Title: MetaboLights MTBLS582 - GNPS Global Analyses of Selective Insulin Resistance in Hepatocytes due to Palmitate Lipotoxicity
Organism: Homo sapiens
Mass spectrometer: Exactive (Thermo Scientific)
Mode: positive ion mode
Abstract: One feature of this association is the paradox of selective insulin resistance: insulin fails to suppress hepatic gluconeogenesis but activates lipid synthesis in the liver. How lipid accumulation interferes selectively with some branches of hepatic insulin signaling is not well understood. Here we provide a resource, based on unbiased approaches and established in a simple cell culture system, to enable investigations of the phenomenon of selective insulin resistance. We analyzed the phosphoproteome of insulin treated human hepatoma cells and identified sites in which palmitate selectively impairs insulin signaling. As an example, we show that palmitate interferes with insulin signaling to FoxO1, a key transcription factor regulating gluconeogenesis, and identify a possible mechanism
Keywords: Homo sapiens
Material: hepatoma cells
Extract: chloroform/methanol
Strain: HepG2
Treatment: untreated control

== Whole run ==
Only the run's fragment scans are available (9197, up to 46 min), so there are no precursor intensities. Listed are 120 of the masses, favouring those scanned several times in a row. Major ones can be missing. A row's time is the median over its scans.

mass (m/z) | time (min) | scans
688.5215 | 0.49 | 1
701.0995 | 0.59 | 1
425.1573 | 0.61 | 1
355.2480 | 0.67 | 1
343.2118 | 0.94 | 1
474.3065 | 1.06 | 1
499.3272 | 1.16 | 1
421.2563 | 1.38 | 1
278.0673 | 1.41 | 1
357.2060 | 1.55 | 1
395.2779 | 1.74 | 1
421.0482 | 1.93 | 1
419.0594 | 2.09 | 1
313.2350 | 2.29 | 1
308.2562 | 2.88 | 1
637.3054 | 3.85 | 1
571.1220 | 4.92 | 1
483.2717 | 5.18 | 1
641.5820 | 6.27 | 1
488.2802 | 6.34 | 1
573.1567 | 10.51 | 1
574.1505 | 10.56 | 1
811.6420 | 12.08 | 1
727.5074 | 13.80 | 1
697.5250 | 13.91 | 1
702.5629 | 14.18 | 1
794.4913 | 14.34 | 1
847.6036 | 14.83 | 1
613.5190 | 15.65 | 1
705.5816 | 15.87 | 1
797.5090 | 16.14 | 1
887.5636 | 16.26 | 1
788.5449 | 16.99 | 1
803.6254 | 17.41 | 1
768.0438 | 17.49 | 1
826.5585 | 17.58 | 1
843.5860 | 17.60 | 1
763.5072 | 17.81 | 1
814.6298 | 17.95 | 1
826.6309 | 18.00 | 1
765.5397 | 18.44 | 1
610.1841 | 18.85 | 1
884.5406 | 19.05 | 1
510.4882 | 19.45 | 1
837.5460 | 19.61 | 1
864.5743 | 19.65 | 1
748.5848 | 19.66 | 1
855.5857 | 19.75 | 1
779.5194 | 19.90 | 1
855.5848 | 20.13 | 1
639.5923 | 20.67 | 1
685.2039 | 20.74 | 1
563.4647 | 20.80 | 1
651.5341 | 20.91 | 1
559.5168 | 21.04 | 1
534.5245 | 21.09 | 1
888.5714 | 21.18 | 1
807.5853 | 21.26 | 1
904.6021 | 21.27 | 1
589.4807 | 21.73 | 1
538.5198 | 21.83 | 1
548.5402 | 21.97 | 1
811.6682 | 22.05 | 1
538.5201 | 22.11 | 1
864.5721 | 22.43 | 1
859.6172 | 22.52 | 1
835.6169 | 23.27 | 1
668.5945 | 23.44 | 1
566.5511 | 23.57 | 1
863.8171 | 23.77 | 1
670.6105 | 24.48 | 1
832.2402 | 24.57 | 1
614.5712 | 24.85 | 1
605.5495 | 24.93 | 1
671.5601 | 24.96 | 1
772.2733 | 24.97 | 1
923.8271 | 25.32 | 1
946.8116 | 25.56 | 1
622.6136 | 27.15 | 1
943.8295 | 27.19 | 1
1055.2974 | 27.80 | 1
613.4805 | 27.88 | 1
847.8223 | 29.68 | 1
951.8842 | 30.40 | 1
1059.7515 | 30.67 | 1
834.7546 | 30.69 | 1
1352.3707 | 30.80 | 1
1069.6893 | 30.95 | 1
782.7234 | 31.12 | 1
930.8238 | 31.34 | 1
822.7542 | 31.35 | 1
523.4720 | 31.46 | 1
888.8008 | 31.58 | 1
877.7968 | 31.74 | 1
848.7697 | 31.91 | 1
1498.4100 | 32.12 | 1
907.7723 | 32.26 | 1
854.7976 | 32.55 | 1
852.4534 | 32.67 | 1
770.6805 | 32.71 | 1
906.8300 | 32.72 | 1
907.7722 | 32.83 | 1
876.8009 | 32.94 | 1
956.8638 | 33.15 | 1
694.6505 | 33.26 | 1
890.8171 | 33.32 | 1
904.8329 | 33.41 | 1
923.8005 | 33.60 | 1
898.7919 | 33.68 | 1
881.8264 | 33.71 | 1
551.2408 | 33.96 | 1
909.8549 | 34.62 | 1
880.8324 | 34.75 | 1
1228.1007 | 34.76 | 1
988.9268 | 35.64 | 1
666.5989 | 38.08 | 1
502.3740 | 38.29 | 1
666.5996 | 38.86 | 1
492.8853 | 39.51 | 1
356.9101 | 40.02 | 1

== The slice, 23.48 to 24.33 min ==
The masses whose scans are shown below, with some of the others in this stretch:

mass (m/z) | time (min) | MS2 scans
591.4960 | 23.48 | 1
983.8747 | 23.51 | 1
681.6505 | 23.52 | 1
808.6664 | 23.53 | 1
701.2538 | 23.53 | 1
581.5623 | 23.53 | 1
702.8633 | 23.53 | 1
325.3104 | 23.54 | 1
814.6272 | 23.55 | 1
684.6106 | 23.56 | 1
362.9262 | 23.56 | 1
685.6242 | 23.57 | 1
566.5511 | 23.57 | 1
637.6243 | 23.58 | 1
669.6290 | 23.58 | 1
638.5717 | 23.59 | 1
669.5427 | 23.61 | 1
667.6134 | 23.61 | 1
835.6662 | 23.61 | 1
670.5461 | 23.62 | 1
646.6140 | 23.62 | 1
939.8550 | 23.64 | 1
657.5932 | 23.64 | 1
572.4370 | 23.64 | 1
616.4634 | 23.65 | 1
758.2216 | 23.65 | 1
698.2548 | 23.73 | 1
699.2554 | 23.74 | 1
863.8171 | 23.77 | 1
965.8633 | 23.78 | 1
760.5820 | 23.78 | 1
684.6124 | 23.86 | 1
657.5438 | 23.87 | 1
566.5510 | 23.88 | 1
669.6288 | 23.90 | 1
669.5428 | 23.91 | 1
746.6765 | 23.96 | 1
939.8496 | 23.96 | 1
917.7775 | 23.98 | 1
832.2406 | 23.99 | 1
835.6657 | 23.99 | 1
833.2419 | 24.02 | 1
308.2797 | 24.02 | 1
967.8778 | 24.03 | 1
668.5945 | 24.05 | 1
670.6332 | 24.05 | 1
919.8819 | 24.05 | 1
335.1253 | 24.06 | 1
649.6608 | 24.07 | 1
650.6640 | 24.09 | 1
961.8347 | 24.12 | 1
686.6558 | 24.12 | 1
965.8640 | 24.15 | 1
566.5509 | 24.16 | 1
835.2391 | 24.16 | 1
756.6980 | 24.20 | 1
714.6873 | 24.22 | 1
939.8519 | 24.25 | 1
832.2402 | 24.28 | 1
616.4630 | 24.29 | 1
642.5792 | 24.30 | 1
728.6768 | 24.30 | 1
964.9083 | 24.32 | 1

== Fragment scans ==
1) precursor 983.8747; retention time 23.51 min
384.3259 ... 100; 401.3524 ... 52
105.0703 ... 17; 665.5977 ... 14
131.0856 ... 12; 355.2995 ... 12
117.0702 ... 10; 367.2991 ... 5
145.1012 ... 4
By mass alone: 131.0856 C10H11+, 117.0702 C9H9+, 105.0703 C8H9+.

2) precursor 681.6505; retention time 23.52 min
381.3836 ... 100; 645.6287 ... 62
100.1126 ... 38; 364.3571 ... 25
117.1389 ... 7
The ion is C42H85N2O4+.

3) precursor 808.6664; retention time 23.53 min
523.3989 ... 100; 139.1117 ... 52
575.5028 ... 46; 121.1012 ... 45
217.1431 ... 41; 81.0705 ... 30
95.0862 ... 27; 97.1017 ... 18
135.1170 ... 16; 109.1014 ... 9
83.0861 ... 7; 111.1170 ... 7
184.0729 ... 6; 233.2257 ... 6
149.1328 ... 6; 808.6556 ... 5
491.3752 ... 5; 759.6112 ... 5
C48H90NO8+; most likely C48H86O8 as [M+NH4]+. No structure assigned. Estimated probability 0.92.
Fragment ions:
- m/z 491.3752 C30H51O5+
- m/z 149.1328 C11H17+
- m/z 139.1117 C9H15O+
- m/z 135.1170 C10H15+
- m/z 121.1012 C9H13+
- m/z 111.1170 C8H15+
- m/z 109.1014 C8H13+
- m/z 97.1017 C7H13+
- m/z 95.0862 C7H11+
- m/z 83.0861 C6H11+
- m/z 81.0705 C6H9+
Chance of each structure for C48H86O8 [M+NH4]+:
- CCCCCCCCC=CCCCCCCC(=O)OCC(COC(=O)CCCCCCCCC(=O)OC)OC(=O)CCCCCCC=CCCCCCCCC (in silico): 0.06
- CCCCCCCC=CCCCCCCCC(=O)OCC(COC(=O)CCCCCCCC=CCCCCCCC)OC(=O)CCCCCCCCC(=O)OC (in silico): 0.06
- other: 0.88

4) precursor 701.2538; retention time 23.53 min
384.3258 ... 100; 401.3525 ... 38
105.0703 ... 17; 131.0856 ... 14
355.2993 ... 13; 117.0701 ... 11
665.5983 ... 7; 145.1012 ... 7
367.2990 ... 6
By mass alone: 145.1012 C11H13+, 131.0856 C10H11+, 117.0701 C9H9+, 105.0703 C8H9+.

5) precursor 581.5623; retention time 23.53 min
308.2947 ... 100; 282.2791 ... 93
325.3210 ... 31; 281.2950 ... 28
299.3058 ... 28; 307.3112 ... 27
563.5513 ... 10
C36H73N2O3+; most likely C36H72N2O3 as [M+H]+. No structure assigned.

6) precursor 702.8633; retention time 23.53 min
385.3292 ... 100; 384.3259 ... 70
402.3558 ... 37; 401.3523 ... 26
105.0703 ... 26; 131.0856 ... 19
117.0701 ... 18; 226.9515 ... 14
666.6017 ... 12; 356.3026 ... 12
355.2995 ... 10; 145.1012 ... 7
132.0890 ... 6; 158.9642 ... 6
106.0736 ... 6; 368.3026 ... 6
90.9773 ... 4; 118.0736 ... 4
By mass alone: 145.1012 C11H13+, 131.0856 C10H11+, 117.0701 C9H9+, 105.0703 C8H9+.

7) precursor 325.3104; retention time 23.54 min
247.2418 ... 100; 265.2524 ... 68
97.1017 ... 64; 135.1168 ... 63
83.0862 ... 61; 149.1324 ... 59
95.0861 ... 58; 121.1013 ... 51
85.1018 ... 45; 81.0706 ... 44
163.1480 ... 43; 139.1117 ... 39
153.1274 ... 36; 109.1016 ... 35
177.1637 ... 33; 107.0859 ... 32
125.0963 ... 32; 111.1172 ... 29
By mass alone: 125.0963 C8H13O+, 121.1013 C9H13+, 111.1172 C8H15+, 109.1016 C8H13+, 107.0859 C8H11+, 97.1017 C7H13+, 95.0861 C7H11+, 85.1018 C6H13+, 83.0862 C6H11+, 81.0706 C6H9+.

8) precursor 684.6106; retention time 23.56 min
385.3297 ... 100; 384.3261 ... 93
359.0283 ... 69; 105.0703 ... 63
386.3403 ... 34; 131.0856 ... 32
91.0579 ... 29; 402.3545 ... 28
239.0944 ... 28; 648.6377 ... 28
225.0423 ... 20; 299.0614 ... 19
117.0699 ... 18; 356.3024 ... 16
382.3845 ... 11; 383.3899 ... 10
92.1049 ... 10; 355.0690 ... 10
Losses from the precursor: HCl to 648.6377. By mass alone: 131.0856 C10H11+, 117.0699 C9H9+, 105.0703 C8H9+.

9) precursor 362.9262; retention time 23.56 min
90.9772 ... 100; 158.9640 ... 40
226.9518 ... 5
Likely salt cluster ion. Estimated probability 0.94.

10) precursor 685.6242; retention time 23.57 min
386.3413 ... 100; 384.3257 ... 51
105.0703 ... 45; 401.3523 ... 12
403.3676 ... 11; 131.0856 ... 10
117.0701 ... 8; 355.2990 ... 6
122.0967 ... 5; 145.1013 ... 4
Best ion formula, uncertain: C44H81N2O3+.

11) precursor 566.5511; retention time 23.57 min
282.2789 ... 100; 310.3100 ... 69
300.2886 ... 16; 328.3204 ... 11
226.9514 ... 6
Best ion formula, uncertain: C36H72NO3+. This spectrum alone may not be enough to confirm it.

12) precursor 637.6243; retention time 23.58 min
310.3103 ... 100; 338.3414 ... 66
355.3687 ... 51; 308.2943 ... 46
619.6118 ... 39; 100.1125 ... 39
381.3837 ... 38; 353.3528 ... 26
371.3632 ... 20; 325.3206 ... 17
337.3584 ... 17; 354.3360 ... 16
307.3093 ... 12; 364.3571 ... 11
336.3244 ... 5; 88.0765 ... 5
C40H81N2O3+; most likely C40H80N2O3 as [M+H]+. No structure assigned.

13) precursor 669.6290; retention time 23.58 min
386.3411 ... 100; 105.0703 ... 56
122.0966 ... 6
By mass alone: 122.0966 C8H12N+, 105.0703 C8H9+.

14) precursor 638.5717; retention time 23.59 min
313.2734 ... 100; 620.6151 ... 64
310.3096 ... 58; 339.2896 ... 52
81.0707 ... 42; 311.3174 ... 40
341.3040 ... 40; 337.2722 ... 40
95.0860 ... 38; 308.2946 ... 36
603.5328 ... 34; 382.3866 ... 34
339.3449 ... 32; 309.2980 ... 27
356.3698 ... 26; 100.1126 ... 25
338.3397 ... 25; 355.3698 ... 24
The ion is C39H76NO5+.

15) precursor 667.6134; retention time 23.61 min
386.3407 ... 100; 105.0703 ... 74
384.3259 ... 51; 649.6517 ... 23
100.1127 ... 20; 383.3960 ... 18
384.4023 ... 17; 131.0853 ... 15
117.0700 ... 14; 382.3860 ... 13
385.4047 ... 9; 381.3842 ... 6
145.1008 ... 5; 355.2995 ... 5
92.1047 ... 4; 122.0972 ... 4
Best ion formula, uncertain: C44H79N2O2+. This ion alone may not settle the call.

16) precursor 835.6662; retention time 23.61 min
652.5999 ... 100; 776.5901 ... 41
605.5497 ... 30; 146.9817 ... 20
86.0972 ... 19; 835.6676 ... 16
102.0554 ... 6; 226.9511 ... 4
The ion is C47H93N2NaO6P+.

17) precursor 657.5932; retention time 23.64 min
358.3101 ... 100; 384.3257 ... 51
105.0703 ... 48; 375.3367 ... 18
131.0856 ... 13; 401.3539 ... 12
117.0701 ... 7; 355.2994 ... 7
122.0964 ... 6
Best ion formula, uncertain: C42H77N2O3+.

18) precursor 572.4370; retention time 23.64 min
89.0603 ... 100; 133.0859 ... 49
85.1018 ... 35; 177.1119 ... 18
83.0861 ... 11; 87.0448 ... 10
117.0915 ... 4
[M+NH4]+ of C28H58O10; a weak lead is CCCCCCCCCCOCCOCCOCCOCCOCCOCCOCCOCCOCCO or something close to it. Estimated probability 0.52.
Fragment ions:
- m/z 177.1119 C8H17O4+
- m/z 133.0859 C6H13O3+
- m/z 117.0915 C6H13O2+
- m/z 89.0603 C4H9O2+
- m/z 87.0448 C4H7O2+
- m/z 85.1018 C6H13+
- m/z 83.0861 C6H11+
Chance of each structure for C28H58O10 [M+NH4]+:
- CCCCCCCCCCOCCOCCOCCOCCOCCOCCOCCOCCOCCO: 0.32
- CC(C)CCCCCCCOCCOCCOCCOCCOCCOCCOCCOCCOCCO: 0.04
- other: 0.64

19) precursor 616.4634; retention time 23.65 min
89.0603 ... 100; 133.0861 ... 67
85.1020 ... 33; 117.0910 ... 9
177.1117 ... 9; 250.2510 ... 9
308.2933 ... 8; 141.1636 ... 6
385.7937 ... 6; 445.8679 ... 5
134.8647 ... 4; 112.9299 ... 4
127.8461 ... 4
[M+NH4]+ of C30H62O11; a weak lead is CCCCCCCCCCOCCOCCOCCOCCOCCOCCOCCOCCOCCOCCO or something close to it. Estimated probability 0.52. Likely class: Organooxygen compounds.
Fragment ions:
- m/z 141.1636 C10H21+
- m/z 133.0861 C6H13O3+
- m/z 117.0910 C6H13O2+
- m/z 89.0603 C4H9O2+
- m/z 85.1020 C6H13+
Chance of each structure for C30H62O11 [M+NH4]+:
- CCCCCCCCCCOCCOCCOCCOCCOCCOCCOCCOCCOCCOCCO: 0.36
- other: 0.64

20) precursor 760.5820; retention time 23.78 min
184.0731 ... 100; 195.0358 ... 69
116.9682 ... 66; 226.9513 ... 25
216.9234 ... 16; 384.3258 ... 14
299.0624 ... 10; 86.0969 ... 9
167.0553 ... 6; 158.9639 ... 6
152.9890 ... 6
phosphatidylcholine; PC 34:1; C42H82NO8P; [M+H]+.
Fragment ions:
- m/z 184.0731 C5H15NO4P+
- m/z 86.0969 C5H12N+

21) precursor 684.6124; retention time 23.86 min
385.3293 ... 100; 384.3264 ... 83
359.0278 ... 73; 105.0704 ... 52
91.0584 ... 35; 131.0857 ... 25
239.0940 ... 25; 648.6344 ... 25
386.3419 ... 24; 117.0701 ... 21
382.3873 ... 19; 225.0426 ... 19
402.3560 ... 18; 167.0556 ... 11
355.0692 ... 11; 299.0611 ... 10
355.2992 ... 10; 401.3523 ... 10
By mass alone: 131.0857 C10H11+, 117.0701 C9H9+, 105.0704 C8H9+.

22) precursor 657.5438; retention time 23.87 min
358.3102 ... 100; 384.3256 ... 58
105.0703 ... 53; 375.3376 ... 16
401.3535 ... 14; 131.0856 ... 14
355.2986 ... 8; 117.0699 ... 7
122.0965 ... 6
By mass alone: 131.0856 C10H11+, 122.0965 C8H12N+, 117.0699 C9H9+, 105.0703 C8H9+.

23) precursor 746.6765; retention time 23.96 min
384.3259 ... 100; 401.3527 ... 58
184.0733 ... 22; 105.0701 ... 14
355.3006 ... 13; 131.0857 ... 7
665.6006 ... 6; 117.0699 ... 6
By mass alone: 131.0857 C10H11+, 117.0699 C9H9+, 105.0701 C8H9+. Ranked ion formulas (unconfirmed): C46H88N3O4+, score 0.13.

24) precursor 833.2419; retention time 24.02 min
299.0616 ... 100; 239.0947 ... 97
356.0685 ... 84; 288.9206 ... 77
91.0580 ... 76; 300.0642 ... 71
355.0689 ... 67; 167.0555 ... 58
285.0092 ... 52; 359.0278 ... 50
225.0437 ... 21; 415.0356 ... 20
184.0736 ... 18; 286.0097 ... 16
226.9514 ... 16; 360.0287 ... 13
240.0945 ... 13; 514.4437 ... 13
Likely siloxane background ion. Estimated probability 0.95.

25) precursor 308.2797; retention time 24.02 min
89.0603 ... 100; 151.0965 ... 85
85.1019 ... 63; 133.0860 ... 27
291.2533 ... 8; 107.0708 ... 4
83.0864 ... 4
[M+NH4]+ of C16H34O4; a weak lead is 2-[2-(2-decoxyethoxy)ethoxy]ethanol, CCCCCCCCCCOCCOCCOCCO or something close to it. Estimated probability 0.52. Likely class: Organooxygen compounds.
Fragment ions:
- m/z 291.2533 C16H35O4+
- m/z 151.0965 C6H15O4+
- m/z 107.0708 C4H11O3+
- m/z 85.1019 C6H13+
- m/z 83.0864 C6H11+
Chance of each structure for C16H34O4 [M+NH4]+:
- 2-[2-(2-decoxyethoxy)ethoxy]ethanol, CCCCCCCCCCOCCOCCOCCO: 0.34
- 2-[2-[2-(8-methylnonoxy)ethoxy]ethoxy]ethanol, CC(C)CCCCCCCOCCOCCOCCO: 0.11
- other: 0.55

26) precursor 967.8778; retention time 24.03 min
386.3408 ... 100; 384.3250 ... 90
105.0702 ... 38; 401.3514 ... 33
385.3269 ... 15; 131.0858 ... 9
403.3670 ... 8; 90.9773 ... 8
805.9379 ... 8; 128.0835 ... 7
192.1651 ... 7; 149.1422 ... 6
By mass alone: 131.0858 C10H11+, 105.0702 C8H9+.

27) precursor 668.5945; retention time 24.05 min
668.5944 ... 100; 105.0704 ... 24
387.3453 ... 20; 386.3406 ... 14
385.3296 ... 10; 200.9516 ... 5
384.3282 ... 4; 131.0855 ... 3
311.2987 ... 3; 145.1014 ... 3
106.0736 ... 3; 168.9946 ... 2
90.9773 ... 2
By mass alone: 145.1014 C11H13+, 131.0855 C10H11+, 105.0704 C8H9+.

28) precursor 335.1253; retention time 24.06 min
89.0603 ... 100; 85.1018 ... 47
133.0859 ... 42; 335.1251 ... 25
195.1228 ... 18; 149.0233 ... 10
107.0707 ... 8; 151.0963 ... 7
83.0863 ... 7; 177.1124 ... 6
C19H20NaO4+; most likely C19H20O4 as [M+Na]+. No structure assigned. This ion alone may not settle the call. Estimated probability 0.72.
Fragment ions:
- m/z 335.1251 C19H20NaO4+ precursor
- m/z 149.0233 C8H5O3+
- m/z 107.0707 C4H11O3+
- m/z 85.1018 C6H13+
- m/z 83.0863 C6H11+

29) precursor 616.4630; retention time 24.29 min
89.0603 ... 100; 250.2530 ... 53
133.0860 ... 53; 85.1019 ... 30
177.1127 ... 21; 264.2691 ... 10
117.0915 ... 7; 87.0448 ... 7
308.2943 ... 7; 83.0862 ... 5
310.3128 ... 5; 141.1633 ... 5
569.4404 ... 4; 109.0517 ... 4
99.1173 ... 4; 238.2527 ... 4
The ion is C30H66NO11+. Estimated probability 0.99.
Fragment ions:
- m/z 264.2691 C18H34N+
- m/z 250.2530 C17H32N+
- m/z 177.1127 C8H17O4+
- m/z 141.1633 C10H21+
- m/z 133.0860 C6H13O3+
- m/z 117.0915 C6H13O2+
- m/z 99.1173 C7H15+
- m/z 89.0603 C4H9O2+
- m/z 87.0448 C4H7O2+
- m/z 85.1019 C6H13+
- m/z 83.0862 C6H11+

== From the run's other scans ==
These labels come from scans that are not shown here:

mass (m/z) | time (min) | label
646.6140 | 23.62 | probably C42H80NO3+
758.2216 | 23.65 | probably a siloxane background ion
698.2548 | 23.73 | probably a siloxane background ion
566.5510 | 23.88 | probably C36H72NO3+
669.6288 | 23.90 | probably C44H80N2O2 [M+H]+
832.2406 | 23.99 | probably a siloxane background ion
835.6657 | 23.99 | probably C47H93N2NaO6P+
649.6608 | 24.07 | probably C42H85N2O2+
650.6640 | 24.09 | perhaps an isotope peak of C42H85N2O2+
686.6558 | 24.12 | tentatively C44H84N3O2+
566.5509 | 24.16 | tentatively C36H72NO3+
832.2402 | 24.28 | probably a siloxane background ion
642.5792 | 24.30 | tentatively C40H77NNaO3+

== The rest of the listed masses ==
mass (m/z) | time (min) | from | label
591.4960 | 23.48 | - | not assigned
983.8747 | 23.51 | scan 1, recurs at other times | not assigned (perhaps background, or a peak's tail)
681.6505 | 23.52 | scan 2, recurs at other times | probably C42H85N2O4+ (perhaps background, or a peak's tail)
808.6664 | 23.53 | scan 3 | probably C48H86O8 [M+NH4]+
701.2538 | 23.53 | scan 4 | not assigned
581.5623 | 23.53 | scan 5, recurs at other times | probably C36H72N2O3 [M+H]+ (perhaps background, or a peak's tail)
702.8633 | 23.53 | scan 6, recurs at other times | not assigned (perhaps background, or a peak's tail)
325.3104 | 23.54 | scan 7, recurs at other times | not assigned (perhaps background, or a peak's tail)
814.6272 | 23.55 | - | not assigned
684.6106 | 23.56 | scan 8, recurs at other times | not assigned (perhaps background, or a peak's tail)
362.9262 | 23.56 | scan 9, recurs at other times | probably a salt cluster ion (perhaps background, or a peak's tail)
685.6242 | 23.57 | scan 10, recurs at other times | tentatively C44H81N2O3+ (perhaps background, or a peak's tail)
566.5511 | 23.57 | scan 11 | tentatively C36H72NO3+
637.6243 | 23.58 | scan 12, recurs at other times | probably C40H80N2O3 [M+H]+ (perhaps background, or a peak's tail)
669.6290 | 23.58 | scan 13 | not assigned
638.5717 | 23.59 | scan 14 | probably C39H76NO5+
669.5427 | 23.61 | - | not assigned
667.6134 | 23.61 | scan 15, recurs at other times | tentatively C44H79N2O2+ (perhaps background, or a peak's tail)
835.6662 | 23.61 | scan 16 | probably C47H93N2NaO6P+
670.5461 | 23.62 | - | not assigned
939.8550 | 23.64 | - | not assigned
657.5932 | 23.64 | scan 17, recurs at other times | tentatively C42H77N2O3+ (perhaps background, or a peak's tail)
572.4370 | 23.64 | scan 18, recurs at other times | tentatively CCCCCCCCCCOCCOCCOCCOCCOCCOCCOCCOCCOCCO or an isomer, C28H58O10 [M+NH4]+, usually a lab contaminant (perhaps background, or a peak's tail)
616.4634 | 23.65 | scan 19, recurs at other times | tentatively CCCCCCCCCCOCCOCCOCCOCCOCCOCCOCCOCCOCCOCCO or an isomer, C30H62O11 [M+NH4]+, usually a lab contaminant (perhaps background, or a peak's tail)
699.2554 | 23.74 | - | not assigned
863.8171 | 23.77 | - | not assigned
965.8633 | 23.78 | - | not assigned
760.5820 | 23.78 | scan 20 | PC 34:1, C42H82NO8P [M+H]+
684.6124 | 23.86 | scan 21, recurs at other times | not assigned (perhaps background, or a peak's tail)
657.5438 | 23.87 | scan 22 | not assigned
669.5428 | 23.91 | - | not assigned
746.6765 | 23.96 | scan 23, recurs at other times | not assigned (perhaps background, or a peak's tail)
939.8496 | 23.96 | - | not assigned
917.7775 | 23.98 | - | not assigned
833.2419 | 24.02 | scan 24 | probably a siloxane background ion
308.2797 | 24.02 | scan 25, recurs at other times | tentatively 2-[2-(2-decoxyethoxy)ethoxy]ethanol or an isomer, C16H34O4 [M+NH4]+, usually a lab contaminant (perhaps background, or a peak's tail)
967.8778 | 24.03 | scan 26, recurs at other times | not assigned (perhaps background, or a peak's tail)
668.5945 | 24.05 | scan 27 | not assigned
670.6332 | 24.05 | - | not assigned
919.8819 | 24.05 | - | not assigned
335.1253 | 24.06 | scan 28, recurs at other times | probably C19H20O4 [M+Na]+ (perhaps background, or a peak's tail)
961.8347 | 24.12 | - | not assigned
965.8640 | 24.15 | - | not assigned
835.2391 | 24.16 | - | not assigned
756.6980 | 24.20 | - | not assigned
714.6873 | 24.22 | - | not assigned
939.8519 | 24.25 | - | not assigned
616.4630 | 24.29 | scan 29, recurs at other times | C30H66NO11+ (perhaps background, or a peak's tail)
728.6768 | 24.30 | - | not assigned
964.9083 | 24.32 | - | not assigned